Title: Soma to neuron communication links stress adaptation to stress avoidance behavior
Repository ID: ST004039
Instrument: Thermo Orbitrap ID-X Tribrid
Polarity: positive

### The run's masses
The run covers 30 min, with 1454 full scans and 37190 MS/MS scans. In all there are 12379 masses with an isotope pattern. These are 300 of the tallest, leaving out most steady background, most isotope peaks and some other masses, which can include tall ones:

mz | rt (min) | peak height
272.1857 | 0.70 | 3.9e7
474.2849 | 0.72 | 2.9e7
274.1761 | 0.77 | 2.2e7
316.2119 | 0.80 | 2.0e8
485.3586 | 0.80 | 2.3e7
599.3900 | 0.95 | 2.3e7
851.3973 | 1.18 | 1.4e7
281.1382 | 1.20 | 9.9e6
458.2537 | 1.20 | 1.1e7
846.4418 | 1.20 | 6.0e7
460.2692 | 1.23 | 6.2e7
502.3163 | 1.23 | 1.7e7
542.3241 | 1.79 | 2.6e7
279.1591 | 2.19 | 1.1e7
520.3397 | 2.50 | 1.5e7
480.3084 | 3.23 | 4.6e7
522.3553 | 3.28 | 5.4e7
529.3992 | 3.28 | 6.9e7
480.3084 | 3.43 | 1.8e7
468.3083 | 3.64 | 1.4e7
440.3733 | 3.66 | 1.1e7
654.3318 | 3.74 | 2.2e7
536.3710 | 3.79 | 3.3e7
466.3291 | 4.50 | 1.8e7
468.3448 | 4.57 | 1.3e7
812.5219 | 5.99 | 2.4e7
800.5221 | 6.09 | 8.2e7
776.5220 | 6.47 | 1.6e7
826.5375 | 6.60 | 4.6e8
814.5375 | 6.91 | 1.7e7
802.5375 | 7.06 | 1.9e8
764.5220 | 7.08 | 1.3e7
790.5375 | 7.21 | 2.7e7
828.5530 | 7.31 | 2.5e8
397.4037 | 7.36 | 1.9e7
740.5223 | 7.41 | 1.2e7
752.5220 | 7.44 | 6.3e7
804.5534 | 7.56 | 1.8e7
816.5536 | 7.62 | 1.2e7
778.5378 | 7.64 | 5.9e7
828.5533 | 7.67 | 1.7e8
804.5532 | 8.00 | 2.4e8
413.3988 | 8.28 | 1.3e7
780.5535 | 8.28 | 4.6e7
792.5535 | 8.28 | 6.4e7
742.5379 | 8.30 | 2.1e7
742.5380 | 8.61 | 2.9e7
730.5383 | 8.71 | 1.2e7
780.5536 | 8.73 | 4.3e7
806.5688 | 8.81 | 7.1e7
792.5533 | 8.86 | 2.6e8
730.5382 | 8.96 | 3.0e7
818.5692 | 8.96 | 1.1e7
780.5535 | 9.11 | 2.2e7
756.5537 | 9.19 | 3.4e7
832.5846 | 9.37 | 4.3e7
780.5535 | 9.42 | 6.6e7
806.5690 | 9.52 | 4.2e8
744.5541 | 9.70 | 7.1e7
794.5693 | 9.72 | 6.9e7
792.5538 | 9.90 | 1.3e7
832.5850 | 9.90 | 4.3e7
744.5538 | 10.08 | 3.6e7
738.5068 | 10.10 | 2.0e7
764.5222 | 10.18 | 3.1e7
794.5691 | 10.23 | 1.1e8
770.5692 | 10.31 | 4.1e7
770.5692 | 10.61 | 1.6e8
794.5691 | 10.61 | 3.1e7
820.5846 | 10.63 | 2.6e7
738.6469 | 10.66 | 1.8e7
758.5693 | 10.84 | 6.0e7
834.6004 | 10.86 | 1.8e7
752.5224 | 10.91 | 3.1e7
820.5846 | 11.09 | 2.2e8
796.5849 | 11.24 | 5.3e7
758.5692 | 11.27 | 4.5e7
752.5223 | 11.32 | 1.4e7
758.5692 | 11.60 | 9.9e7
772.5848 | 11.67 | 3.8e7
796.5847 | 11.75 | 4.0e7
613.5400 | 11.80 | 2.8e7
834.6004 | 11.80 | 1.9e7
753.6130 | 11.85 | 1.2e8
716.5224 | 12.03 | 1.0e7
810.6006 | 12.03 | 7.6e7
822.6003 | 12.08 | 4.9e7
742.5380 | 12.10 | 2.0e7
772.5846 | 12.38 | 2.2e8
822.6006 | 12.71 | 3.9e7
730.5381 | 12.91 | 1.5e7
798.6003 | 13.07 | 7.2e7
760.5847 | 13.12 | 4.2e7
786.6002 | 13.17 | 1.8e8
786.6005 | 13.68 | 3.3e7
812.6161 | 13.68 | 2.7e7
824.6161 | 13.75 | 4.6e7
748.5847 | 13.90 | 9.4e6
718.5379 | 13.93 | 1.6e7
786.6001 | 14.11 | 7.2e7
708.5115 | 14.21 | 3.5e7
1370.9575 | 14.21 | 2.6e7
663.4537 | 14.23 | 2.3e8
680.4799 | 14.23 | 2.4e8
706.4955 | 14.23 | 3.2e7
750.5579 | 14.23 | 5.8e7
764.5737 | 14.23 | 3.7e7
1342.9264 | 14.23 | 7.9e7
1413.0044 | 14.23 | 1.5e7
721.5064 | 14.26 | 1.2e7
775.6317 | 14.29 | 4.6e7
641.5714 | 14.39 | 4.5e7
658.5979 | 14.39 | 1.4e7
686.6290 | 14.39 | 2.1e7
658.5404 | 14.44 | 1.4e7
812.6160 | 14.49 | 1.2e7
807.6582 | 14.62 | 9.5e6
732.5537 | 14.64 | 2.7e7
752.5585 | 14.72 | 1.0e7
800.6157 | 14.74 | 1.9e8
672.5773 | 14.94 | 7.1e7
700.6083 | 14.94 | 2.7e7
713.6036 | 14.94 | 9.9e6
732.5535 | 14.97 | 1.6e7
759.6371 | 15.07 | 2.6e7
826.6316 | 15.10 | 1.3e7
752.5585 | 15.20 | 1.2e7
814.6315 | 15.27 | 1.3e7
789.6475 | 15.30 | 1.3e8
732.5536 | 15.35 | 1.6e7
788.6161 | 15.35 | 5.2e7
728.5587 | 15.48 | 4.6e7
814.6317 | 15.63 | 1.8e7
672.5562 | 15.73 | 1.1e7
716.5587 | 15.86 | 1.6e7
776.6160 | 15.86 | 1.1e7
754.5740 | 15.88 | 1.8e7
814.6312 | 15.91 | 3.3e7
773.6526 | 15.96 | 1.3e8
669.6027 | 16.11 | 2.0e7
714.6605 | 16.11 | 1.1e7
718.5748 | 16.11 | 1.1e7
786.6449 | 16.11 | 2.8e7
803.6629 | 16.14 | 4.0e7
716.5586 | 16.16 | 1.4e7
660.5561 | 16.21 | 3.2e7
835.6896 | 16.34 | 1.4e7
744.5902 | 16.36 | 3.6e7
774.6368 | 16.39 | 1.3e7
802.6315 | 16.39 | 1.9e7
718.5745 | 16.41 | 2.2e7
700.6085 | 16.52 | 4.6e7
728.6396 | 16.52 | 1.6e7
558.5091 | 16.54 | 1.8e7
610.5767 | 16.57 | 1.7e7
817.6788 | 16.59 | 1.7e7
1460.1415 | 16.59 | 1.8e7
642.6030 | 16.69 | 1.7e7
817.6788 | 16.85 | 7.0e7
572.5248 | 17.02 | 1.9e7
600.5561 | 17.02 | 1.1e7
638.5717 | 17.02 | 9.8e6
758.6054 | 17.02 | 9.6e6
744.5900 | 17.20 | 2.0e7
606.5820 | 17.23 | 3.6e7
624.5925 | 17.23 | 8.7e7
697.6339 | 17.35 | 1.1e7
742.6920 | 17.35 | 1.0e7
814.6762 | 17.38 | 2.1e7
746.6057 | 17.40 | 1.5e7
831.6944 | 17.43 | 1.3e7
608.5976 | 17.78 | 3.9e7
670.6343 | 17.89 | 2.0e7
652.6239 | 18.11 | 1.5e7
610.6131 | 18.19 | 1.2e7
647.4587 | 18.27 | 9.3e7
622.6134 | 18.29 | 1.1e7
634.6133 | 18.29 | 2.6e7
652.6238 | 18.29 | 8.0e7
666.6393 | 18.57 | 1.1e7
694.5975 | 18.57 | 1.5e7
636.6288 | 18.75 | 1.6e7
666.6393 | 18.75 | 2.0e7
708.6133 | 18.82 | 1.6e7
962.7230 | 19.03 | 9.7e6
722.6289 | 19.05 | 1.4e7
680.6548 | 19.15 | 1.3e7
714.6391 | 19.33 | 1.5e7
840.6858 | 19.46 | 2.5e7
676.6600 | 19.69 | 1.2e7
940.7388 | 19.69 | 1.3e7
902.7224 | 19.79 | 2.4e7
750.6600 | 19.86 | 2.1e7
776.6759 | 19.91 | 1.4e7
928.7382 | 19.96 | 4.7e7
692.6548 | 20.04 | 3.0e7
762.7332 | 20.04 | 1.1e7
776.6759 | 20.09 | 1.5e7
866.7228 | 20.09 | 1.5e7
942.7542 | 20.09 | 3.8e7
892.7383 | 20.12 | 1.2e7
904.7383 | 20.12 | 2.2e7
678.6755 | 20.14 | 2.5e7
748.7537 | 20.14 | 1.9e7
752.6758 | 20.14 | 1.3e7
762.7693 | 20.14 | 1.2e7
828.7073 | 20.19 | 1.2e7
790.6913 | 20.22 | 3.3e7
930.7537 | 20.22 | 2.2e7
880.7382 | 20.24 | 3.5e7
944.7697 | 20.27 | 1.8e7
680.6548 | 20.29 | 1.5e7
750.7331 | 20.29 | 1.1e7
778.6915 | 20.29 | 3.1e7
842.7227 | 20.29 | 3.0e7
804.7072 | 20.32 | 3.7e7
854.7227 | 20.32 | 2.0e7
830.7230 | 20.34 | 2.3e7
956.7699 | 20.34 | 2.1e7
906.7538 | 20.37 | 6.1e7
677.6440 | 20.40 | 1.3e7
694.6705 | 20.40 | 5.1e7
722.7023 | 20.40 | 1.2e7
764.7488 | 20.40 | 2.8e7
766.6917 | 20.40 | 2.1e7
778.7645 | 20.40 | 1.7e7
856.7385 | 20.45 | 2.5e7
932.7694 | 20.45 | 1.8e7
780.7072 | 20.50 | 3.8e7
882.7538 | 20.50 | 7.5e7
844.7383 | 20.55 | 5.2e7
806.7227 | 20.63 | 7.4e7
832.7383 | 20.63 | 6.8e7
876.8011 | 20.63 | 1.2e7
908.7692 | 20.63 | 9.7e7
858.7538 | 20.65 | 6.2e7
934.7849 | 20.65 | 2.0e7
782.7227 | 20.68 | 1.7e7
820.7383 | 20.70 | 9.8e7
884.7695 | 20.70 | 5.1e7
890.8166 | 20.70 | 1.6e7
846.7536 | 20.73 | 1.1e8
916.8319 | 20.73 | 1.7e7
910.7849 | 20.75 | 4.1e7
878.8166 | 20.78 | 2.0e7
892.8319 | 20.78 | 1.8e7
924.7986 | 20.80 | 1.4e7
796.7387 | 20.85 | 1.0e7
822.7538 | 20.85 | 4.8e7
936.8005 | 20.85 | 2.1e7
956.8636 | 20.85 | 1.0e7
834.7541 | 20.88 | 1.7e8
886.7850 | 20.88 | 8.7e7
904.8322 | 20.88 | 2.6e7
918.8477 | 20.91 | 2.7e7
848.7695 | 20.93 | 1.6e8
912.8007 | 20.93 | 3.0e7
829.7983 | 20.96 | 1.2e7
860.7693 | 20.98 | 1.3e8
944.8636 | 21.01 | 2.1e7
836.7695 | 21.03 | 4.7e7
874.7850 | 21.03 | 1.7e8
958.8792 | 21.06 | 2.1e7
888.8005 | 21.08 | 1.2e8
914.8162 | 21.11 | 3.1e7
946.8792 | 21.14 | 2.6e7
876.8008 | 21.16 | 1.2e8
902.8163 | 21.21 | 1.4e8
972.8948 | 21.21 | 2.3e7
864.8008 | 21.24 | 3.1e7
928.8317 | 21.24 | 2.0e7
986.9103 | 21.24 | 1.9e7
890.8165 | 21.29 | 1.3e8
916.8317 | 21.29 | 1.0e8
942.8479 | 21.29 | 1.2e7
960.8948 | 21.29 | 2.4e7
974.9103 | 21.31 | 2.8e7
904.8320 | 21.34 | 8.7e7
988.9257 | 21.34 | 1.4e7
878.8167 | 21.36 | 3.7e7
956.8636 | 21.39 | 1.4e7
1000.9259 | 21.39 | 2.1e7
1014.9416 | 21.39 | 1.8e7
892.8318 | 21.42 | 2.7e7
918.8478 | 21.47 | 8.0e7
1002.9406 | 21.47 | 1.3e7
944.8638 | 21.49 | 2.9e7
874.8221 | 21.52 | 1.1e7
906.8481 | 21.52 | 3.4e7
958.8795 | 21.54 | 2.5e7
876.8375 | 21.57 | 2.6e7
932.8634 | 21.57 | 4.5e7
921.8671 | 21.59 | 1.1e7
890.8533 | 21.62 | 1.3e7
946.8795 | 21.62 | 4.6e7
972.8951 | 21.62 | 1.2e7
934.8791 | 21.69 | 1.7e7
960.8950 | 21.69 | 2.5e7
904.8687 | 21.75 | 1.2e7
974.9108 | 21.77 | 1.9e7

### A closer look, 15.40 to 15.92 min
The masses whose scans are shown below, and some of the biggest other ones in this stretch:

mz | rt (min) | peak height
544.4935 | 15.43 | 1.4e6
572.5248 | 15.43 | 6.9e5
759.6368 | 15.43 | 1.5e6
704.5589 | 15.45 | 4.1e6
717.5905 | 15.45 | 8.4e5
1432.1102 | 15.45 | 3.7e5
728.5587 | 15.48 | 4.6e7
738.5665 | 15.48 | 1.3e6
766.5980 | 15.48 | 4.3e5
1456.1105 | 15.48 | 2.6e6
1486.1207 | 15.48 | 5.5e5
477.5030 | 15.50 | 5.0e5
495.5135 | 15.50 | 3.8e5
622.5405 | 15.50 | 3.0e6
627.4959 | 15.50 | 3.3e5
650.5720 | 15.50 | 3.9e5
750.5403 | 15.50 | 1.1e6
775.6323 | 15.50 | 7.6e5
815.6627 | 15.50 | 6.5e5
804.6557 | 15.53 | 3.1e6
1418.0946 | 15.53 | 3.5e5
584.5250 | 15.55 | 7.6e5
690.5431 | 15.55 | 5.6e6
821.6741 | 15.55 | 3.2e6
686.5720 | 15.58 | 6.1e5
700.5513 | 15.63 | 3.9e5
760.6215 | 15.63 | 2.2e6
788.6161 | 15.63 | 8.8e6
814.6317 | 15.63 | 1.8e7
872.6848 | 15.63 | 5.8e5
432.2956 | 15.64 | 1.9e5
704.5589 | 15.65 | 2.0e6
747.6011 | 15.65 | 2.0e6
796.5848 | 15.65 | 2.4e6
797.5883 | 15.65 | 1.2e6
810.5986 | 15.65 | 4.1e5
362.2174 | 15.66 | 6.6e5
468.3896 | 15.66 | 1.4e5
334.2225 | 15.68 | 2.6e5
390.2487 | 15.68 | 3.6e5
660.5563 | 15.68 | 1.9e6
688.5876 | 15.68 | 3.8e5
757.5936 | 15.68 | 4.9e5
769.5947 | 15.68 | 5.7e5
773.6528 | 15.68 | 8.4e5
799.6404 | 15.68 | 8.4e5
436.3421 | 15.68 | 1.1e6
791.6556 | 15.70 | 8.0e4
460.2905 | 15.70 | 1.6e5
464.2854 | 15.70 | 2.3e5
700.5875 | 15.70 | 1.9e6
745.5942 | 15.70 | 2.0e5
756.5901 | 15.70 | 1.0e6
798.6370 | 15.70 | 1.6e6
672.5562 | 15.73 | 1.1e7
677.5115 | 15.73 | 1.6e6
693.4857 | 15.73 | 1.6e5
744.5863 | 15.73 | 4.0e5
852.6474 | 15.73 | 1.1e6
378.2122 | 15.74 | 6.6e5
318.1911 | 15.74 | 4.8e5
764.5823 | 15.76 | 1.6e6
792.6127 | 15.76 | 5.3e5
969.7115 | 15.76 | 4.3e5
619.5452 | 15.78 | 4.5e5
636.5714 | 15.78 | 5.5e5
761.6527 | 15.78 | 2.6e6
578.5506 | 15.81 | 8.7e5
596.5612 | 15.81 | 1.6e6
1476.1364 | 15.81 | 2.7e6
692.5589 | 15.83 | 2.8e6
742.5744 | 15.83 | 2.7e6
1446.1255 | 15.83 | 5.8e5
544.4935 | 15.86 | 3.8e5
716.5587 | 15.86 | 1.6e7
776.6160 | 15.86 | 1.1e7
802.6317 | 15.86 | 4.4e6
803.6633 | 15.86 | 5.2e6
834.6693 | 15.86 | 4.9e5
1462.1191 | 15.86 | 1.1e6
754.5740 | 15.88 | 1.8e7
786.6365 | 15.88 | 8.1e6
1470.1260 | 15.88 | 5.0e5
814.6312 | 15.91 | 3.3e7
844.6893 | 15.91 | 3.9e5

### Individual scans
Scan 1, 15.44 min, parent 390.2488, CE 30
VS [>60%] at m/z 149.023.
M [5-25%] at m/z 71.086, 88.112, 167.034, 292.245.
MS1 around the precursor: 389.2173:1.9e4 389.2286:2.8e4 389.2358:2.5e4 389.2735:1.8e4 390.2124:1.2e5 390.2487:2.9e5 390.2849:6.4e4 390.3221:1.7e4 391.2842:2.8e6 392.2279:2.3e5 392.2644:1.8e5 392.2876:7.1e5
Best ion formula, uncertain: C19H36NO7+. Another ion of the same compound would help confirm this. (p = 0.61).
Peaks:
- 71.086 C5H11+
- 88.112 C5H14N+
- 149.023 C8H5O3+
- 167.034 C8H7O4+

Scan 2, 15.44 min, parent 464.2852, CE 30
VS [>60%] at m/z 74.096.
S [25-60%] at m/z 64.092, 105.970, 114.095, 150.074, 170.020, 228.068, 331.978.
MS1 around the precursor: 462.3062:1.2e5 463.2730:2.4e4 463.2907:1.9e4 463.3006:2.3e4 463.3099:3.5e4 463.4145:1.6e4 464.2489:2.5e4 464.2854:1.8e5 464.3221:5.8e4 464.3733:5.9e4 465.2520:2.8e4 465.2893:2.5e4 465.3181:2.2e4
Best ion formula, uncertain: C22H42NO9+. Another ion of the same compound would help confirm this. Much of the strong signal is not assigned to this ion.

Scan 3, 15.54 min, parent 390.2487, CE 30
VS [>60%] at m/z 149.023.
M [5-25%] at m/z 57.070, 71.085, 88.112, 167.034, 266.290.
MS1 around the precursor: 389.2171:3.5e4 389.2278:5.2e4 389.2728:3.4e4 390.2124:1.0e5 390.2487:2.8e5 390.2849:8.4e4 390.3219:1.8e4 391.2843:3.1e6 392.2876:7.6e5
Best ion formula, uncertain: C19H36NO7+. Another ion of the same compound would help confirm this. (p = 0.68).
Peaks:
- 57.070 C4H9+
- 71.085 C5H11+
- 88.112 C5H14N+
- 149.023 C8H5O3+
- 167.034 C8H7O4+

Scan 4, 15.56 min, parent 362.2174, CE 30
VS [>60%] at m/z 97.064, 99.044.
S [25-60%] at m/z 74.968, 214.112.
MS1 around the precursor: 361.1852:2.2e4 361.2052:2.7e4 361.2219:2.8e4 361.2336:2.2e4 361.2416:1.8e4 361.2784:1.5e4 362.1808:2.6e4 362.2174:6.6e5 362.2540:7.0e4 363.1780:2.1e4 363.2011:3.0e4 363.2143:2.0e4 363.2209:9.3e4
Ion formula C17H32NO7+; adduct and structure open. This scan alone may not settle the call. (p = 0.92).
Chance of each structure for C17H28O7 [M+NH4]+:
- [6-oxo-6-(2-prop-2-enoyloxyethoxy)hexyl] 6-hydroxyhexanoate, C=CC(=O)OCCOC(=O)CCCCCOC(=O)CCCCCO: 0.21
- other: 0.79
Peaks:
- 97.064 C6H9O+
- 99.044 C5H7O2+

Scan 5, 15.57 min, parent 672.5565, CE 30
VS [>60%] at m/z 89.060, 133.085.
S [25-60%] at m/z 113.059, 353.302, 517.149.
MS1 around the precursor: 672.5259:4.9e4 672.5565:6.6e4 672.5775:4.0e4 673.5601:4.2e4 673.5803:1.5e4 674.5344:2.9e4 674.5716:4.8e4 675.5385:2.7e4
Best ion formula, uncertain: C42H74NO5+. The spectrum may be mixed.
Peaks:
- 113.059 C6H9O2+

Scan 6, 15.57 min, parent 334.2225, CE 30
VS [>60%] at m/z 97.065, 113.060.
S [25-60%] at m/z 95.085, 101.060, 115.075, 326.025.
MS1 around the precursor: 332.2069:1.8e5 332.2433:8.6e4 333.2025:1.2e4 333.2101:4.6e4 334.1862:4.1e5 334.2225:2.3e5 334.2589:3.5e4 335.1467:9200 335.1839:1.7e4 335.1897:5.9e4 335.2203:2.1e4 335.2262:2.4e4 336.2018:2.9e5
Best ion formula, uncertain: C16H32NO6+. (p = 0.89) The spectrum may be mixed.
Peaks:
- 95.085 C7H11+
- 97.065 C6H9O+
- 101.060 C5H9O2+
- 113.060 C6H9O2+
- 115.075 C6H11O2+

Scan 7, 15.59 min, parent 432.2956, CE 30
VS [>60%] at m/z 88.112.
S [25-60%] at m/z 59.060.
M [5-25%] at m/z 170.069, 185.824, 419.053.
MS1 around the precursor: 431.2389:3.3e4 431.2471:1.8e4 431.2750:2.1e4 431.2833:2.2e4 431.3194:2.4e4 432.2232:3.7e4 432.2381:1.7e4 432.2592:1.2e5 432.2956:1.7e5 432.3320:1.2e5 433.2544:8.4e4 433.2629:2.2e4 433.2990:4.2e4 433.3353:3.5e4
Best ion formula, uncertain: C22H42NO7+. This scan alone may not settle the call. (p = 0.83) The spectrum may be mixed.
Peaks:
- 88.112 C5H14N+

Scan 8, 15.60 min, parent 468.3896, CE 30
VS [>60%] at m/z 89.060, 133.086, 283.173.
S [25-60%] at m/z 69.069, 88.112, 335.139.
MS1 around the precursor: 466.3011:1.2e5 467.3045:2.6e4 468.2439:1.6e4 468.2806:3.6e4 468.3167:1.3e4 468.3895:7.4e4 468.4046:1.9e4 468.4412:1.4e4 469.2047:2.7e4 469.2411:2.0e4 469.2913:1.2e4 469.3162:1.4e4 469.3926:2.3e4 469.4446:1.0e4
Best ion formula, uncertain: C24H54NO7+. (p = 0.77) The spectrum may be mixed.
Peaks:
- 69.069 C5H9+

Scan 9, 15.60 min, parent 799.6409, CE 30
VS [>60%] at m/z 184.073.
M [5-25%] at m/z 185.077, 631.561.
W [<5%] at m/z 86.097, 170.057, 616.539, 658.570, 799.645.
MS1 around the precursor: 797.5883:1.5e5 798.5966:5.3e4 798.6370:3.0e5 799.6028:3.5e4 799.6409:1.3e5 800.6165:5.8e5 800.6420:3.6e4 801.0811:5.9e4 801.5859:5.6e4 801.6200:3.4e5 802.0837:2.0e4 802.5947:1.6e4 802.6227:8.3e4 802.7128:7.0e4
[M+H]+ of PC O-38:3, C46H88NO7P. The selected precursor is its M+1 isotope peak. (p = 0.93)

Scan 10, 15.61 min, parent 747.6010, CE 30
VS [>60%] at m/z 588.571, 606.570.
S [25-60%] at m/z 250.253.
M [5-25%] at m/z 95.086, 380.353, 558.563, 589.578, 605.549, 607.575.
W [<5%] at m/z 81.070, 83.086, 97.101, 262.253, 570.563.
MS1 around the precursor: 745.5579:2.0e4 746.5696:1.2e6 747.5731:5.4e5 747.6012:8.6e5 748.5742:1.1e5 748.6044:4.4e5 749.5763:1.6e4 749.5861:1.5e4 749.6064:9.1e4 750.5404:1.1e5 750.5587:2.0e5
Ion formula C41H84N2O7P+; adduct and structure open. (p = 0.98).
Peaks:
- 95.086 C7H11+
- 97.101 C7H13+
- 250.253 C17H32N+
- 262.253 C18H32N+
- 380.353 C24H46NO2+
- 588.571 C39H74NO2+
- 605.549 C39H73O4+

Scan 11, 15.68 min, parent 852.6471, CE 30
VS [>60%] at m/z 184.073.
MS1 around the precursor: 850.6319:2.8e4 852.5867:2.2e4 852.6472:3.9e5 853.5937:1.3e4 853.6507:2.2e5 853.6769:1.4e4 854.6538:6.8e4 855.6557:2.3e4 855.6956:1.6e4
Best ion formula, uncertain: C49H91NO8P+.
Peaks:
- 184.073 C5H15NO4P+

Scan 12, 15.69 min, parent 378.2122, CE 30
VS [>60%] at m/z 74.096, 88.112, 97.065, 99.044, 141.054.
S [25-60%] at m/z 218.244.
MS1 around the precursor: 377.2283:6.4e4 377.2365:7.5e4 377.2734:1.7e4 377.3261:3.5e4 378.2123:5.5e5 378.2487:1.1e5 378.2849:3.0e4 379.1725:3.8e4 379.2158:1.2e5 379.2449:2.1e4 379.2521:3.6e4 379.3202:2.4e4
Ion formula C17H32NO8+; adduct and structure open. This scan alone may not settle the call. (p = 0.94).
Peaks:
- 97.065 C6H9O+
- 99.044 C5H7O2+
- 141.054 C7H9O3+

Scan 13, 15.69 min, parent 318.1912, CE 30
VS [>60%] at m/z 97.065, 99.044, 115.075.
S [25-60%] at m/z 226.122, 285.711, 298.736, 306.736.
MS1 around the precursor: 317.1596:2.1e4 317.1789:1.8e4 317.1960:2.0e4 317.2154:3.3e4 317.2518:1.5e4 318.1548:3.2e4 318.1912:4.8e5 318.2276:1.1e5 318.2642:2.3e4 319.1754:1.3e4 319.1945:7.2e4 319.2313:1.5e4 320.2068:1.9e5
Best ion formula, uncertain: C15H28NO6+. (p = 0.60).
Peaks:
- 97.065 C6H9O+
- 99.044 C5H7O2+
- 115.075 C6H11O2+

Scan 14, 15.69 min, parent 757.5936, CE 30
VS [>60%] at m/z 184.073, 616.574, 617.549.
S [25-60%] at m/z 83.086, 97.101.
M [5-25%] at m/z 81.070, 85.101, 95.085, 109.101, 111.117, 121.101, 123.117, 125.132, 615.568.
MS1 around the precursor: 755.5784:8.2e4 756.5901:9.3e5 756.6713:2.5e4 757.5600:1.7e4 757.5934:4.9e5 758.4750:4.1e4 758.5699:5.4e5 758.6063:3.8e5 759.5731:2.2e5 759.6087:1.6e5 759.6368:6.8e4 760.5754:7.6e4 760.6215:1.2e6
Best ion formula, uncertain: C43H83NO7P+. The selected precursor is its M+1 isotope peak. (p = 0.74)

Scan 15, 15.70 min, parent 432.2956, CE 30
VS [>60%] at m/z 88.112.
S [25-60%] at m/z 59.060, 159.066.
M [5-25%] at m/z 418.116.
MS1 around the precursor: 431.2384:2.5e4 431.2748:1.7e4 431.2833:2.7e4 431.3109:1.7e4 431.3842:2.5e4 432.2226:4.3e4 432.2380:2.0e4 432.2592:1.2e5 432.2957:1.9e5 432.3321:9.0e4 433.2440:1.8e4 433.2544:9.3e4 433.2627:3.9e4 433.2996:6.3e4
Best ion formula, uncertain: C22H42NO7+. This scan alone may not settle the call. (p = 0.83) The spectrum may be mixed.
Peaks:
- 88.112 C5H14N+
- 159.066 C7H11O4+

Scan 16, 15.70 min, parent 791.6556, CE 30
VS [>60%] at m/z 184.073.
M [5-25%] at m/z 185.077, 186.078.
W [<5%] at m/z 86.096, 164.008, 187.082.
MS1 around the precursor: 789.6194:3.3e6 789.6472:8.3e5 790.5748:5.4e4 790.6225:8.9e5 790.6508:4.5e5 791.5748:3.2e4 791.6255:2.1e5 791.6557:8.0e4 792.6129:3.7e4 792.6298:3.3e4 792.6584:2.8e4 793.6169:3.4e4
Tentatively the lipid PC O-36:2 (C44H86NO7P, [M+NH4]+). The selected precursor is its M+2 isotope peak. (p = 0.51) The spectrum may be mixed.

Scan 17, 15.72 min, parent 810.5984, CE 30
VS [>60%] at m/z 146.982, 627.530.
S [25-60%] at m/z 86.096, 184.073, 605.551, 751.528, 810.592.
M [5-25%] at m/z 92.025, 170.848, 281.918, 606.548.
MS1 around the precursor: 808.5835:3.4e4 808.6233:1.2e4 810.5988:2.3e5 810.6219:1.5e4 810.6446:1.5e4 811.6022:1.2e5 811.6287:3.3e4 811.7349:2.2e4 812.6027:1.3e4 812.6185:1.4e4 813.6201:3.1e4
Ion formula C44H86NNaO8P+; adduct and structure open. This scan alone may not settle the call. (p = 0.93).
Peaks:
- 86.096 C5H12N+
- 146.982 C2H5NaO4P+
- 605.551 C39H73O4+
- 627.530 C39H72NaO4+
- 810.592 C44H86NNaO8P+ (precursor)

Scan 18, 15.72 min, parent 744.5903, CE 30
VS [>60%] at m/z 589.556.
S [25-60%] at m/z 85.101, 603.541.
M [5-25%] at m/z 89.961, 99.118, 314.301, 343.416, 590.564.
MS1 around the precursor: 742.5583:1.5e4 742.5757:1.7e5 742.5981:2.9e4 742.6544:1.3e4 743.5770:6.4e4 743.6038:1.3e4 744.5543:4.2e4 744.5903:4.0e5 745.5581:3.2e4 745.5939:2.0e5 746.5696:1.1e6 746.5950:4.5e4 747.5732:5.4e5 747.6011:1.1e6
Candidate ion formulas, none certain: C42H83NO7P+, score 0.82. Top candidate: [M+H]+ of C42H82NO7P. Under C42H83NO7P+: fragment formulas: 590.564 C35H77NO3P+, 589.556 C39H73O3+, 99.118 C7H15+, 85.101 C6H13+. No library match.

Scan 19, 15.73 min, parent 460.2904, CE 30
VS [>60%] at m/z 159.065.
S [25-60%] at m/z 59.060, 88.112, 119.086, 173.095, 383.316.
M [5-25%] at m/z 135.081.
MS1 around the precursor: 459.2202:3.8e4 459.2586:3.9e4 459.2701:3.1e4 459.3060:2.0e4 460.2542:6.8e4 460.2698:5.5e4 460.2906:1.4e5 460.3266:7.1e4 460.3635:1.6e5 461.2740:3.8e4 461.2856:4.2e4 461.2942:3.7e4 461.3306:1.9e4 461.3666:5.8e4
Best ion formula, uncertain: C23H42NO8+. The call may need more than this one scan. (p = 0.76) The spectrum may be mixed.
Peaks:
- 119.086 C9H11+
- 135.081 C9H11O+
- 159.065 C7H11O4+

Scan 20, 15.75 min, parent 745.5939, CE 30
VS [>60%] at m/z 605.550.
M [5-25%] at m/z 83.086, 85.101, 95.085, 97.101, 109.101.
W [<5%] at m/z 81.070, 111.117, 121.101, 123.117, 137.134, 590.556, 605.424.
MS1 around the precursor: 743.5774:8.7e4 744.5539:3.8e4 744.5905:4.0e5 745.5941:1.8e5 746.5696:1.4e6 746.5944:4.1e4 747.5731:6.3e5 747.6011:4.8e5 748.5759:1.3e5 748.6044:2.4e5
By mass alone: 109.101 C8H13+, 97.101 C7H13+, 95.085 C7H11+, 85.101 C6H13+, 83.086 C6H11+. No formula scored well. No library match.

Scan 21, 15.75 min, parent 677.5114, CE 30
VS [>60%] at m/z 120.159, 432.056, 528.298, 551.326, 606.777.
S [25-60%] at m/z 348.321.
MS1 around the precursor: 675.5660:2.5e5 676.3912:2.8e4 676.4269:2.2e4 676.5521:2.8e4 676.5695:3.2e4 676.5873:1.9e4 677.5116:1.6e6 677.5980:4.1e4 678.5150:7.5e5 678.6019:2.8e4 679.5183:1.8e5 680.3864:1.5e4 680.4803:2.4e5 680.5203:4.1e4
Appears at about the same time as scan 5, and together they fit one molecule, C42H70O5, as [M+NH4]+ there and [M+Na]+ here. So this ion is probably C42H70NaO5+.

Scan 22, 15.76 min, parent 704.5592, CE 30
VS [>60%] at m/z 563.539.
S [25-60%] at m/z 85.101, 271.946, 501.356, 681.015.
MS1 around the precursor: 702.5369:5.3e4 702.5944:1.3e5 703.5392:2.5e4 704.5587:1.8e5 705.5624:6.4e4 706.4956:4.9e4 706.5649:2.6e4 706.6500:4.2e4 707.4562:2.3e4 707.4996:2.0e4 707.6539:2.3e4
Likely formula C39H78NO7P ([M+H]+, ion C39H79NO7P+). (p = 0.72).
Peaks:
- 85.101 C6H13+
- 563.539 C37H71O3+

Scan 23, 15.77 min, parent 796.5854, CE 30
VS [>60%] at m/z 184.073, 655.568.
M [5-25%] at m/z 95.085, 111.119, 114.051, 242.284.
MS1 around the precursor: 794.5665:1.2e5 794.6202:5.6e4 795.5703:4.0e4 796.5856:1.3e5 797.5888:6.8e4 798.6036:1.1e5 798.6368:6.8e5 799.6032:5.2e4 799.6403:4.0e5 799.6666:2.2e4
Ion formula C45H83NO8P+; adduct and structure open.

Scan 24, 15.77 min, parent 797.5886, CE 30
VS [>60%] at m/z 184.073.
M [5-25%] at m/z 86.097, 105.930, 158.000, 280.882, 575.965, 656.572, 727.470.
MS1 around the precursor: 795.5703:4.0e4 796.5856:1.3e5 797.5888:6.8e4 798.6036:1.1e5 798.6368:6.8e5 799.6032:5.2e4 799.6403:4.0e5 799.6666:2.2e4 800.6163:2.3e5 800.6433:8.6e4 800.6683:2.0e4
Ion formula C45H83NO8P+; adduct and structure open. (p = 0.97) Likely class: Glycerophospholipids. The selected precursor is its M+1 isotope peak.

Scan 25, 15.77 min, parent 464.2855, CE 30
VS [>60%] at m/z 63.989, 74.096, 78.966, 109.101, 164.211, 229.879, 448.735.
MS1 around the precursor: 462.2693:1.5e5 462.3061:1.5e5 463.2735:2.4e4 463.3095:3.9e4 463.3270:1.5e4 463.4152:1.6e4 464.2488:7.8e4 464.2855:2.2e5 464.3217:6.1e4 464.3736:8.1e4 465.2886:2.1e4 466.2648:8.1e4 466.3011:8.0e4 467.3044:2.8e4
Best ion formula, uncertain: C22H42NO9+. Another ion of the same compound would help confirm this. Much of the strong signal is not assigned to this ion.

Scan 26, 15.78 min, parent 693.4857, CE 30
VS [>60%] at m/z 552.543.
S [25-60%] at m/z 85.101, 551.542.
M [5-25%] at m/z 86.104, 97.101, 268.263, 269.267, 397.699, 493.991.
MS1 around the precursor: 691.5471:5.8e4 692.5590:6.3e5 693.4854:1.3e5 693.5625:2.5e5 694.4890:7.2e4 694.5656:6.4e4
This mass peaks at the same time as that of scan 5, and together they fit one molecule, C42H70O5, as [M+NH4]+ there and [M+K]+ here. The ion is then C42H70KO5+.

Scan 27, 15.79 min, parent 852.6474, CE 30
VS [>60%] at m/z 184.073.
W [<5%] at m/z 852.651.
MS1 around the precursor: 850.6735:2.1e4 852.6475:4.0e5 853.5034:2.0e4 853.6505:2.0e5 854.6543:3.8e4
Best ion formula, uncertain: C49H91NO8P+. (p = 0.83).
Peaks:
- 184.073 C5H15NO4P+
- 852.651 C49H91NO8P+ (precursor)

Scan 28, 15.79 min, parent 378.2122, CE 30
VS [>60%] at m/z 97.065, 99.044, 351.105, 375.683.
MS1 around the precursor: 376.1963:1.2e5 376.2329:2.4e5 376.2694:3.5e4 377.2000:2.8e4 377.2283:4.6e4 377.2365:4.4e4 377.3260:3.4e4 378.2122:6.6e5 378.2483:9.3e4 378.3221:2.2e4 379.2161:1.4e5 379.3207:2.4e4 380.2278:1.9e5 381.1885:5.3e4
Likely formula C17H28O8 ([M+NH4]+, ion C17H32NO8+). This scan alone may not settle the call. (p = 0.86).
Chance of each structure for C17H28O8 [M+NH4]+:
- C(OCC(COCC1CO1)(COCC1CO1)COCC1CO1)C1CO1: 0.34
- CCC(=O)OCC(COC(=O)CC)(COC(=O)CC)COC(=O)CC: 0.05
- other: 0.61
Peaks:
- 97.065 C6H9O+
- 99.044 C5H7O2+

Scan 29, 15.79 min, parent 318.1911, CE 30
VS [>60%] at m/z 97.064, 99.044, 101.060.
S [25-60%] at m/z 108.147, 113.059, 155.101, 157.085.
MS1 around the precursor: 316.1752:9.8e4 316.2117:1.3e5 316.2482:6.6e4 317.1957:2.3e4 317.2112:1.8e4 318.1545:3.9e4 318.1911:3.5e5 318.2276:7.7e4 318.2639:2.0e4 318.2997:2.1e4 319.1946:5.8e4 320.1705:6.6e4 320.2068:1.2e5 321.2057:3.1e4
Best ion formula, uncertain: C15H28NO6+. (p = 0.87).
Peaks:
- 97.064 C6H9O+
- 99.044 C5H7O2+
- 101.060 C5H9O2+
- 113.059 C6H9O2+
- 157.085 C8H13O3+

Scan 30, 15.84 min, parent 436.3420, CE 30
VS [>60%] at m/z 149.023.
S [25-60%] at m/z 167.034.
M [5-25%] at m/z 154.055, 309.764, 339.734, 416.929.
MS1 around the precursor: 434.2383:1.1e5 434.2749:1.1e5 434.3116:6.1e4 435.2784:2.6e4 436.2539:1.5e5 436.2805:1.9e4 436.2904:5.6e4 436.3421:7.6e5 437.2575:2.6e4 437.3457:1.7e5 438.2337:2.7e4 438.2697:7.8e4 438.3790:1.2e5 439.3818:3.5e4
Best ion formula, uncertain: C26H46NO4+. (p = 0.82).
Chance of each structure for C26H42O4 [M+NH4]+:
- Dinonyl phthalate, CCCCCCCCCOC(=O)c1ccccc1C(=O)OCCCCCCCCC: 0.10
- 2-octadecoxycarbonylbenzoic acid, CCCCCCCCCCCCCCCCCCOC(=O)c1ccccc1C(=O)O: 0.05
- bis(2-ethylheptyl) benzene-1,2-dicarboxylate, CCCCCC(CC)COC(=O)c1ccccc1C(=O)OCC(CC)CCCCC: 0.04
- Octyl decyl phthalate, CCCCCCCCCCOC(=O)c1ccccc1C(=O)OCCCCCCCC: 0.03
- other: 0.78
Peaks:
- 149.023 C8H5O3+
- 167.034 C8H7O4+

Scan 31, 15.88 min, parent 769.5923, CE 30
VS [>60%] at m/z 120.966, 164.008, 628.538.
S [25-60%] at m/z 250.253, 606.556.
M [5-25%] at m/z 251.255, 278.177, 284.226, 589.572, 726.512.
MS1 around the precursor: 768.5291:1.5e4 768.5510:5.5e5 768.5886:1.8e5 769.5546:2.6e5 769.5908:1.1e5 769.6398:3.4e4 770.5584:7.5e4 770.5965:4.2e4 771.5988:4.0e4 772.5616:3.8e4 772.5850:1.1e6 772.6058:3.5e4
Best ion formula, uncertain: C44H83NO7P+. The selected precursor is its M+1 isotope peak. The spectrum may be mixed.

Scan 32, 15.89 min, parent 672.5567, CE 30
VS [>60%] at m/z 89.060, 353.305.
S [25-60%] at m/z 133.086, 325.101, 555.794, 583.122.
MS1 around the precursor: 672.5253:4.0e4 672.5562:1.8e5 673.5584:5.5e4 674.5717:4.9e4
Best ion formula, uncertain: C42H74NO5+.
Peaks:
- 353.305 C22H41O3+

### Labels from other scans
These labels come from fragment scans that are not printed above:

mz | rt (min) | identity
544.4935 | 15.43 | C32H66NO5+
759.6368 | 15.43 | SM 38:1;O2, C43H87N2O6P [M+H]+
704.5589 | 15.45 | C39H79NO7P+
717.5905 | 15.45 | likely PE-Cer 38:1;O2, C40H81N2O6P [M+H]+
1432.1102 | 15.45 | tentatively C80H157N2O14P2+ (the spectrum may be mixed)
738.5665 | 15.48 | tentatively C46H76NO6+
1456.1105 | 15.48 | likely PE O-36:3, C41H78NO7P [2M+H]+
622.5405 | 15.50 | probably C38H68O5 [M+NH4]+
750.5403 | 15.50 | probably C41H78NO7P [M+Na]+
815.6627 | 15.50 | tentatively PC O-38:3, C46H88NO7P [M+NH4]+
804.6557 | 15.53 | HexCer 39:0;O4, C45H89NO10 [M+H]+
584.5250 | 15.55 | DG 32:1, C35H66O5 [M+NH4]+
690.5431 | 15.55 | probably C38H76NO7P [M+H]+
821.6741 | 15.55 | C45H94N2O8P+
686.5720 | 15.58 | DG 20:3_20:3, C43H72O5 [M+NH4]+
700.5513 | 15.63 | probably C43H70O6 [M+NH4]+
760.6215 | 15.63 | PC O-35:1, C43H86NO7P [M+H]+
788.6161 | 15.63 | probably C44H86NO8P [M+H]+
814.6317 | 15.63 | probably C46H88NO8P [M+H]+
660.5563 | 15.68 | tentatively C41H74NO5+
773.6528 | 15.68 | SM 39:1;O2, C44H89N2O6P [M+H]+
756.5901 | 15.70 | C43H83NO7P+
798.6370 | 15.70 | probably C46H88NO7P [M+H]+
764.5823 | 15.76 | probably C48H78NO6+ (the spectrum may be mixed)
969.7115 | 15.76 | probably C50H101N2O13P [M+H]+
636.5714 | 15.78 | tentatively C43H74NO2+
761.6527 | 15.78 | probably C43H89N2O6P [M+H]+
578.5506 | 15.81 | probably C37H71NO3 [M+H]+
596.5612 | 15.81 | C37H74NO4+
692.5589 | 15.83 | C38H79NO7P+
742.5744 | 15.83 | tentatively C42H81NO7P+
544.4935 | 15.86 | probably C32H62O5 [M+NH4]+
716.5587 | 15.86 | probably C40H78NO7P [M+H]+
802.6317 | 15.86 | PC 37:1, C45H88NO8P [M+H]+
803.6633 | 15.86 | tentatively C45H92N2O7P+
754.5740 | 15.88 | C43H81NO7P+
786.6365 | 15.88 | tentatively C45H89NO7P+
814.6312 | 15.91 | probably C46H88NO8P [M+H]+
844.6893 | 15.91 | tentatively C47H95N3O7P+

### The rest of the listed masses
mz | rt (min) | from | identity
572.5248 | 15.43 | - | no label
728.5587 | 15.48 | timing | probably [M+H]+ of the molecule that gives 1456.1105 (likely PE O-36:3)
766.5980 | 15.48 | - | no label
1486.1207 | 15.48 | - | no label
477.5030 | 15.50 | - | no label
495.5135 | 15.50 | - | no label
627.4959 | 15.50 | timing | probably [M+Na]+ of the molecule that gives 622.5405 (C38H68O5)
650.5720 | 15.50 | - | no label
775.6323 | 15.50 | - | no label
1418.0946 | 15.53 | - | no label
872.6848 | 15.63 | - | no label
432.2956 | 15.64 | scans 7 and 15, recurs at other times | tentatively C22H42NO7+ (the spectrum may be mixed) (perhaps background, or a peak's tail)
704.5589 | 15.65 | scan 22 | probably C39H78NO7P [M+H]+
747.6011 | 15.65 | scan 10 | C41H84N2O7P+
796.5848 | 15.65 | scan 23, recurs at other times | probably C45H83NO8P+ (perhaps background, or a peak's tail)
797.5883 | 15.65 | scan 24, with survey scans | probably an isotope peak of 796.5848
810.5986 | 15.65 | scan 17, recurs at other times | probably C44H86NNaO8P+ (perhaps background, or a peak's tail)
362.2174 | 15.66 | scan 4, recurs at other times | probably C17H32NO7+ (perhaps background, or a peak's tail)
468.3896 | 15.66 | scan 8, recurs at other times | tentatively C24H54NO7+ (the spectrum may be mixed) (perhaps background, or a peak's tail)
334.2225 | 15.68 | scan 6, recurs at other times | tentatively C16H32NO6+ (the spectrum may be mixed) (perhaps background, or a peak's tail)
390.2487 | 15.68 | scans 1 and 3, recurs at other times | tentatively C19H36NO7+ (perhaps background, or a peak's tail)
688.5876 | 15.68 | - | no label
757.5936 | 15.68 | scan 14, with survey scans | probably an isotope peak of 756.5901
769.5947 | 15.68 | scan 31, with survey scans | probably an isotope peak of 768.5905
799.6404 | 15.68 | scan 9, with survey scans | probably an isotope peak of 798.6370
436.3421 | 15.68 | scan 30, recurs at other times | tentatively C26H46NO4+ (perhaps background, or a peak's tail)
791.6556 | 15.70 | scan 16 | perhaps an isotope peak of C44H90N2O7P+
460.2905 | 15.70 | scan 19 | tentatively C23H42NO8+ (the spectrum may be mixed)
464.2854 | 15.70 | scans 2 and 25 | tentatively C22H42NO9+ (the spectrum may be mixed)
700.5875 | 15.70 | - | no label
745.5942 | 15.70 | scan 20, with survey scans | probably an isotope peak of 744.5863
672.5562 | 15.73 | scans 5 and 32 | tentatively C42H74NO5+ (the spectrum may be mixed), which with 677.5115 and 693.4857 fits [M+NH4]+ of C42H70O5
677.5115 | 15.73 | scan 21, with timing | probably [M+Na]+ of the molecule that gives 672.5562 (tentatively C42H70O5)
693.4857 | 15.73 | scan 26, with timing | probably [M+K]+ of the molecule that gives 672.5562 (tentatively C42H70O5)
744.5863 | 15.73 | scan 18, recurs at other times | no label (perhaps background, or a peak's tail)
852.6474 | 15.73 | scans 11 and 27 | tentatively C49H91NO8P+
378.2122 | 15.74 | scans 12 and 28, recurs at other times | probably C17H28O8 [M+NH4]+ (perhaps background, or a peak's tail)
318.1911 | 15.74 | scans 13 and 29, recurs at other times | tentatively C15H28NO6+ (perhaps background, or a peak's tail)
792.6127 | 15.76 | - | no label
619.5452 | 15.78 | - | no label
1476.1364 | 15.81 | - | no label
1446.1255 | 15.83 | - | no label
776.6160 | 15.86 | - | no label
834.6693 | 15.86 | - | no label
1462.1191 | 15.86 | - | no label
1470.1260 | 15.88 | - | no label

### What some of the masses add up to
- At 15.48 min, 2 masses probably come from one molecule, likely PE O-36:3 (C41H78NO7P): 1456.1105 [2M+H]+ and 728.5587 [M+H]+.
- At 15.50 min, 2 masses probably come from one molecule, C38H68O5: 622.5405 [M+NH4]+ and 627.4959 [M+Na]+.
- At 15.73 min, 3 masses probably come from one molecule, C42H70O5: 672.5562 [M+NH4]+, 677.5115 [M+Na]+ and 693.4857 [M+K]+.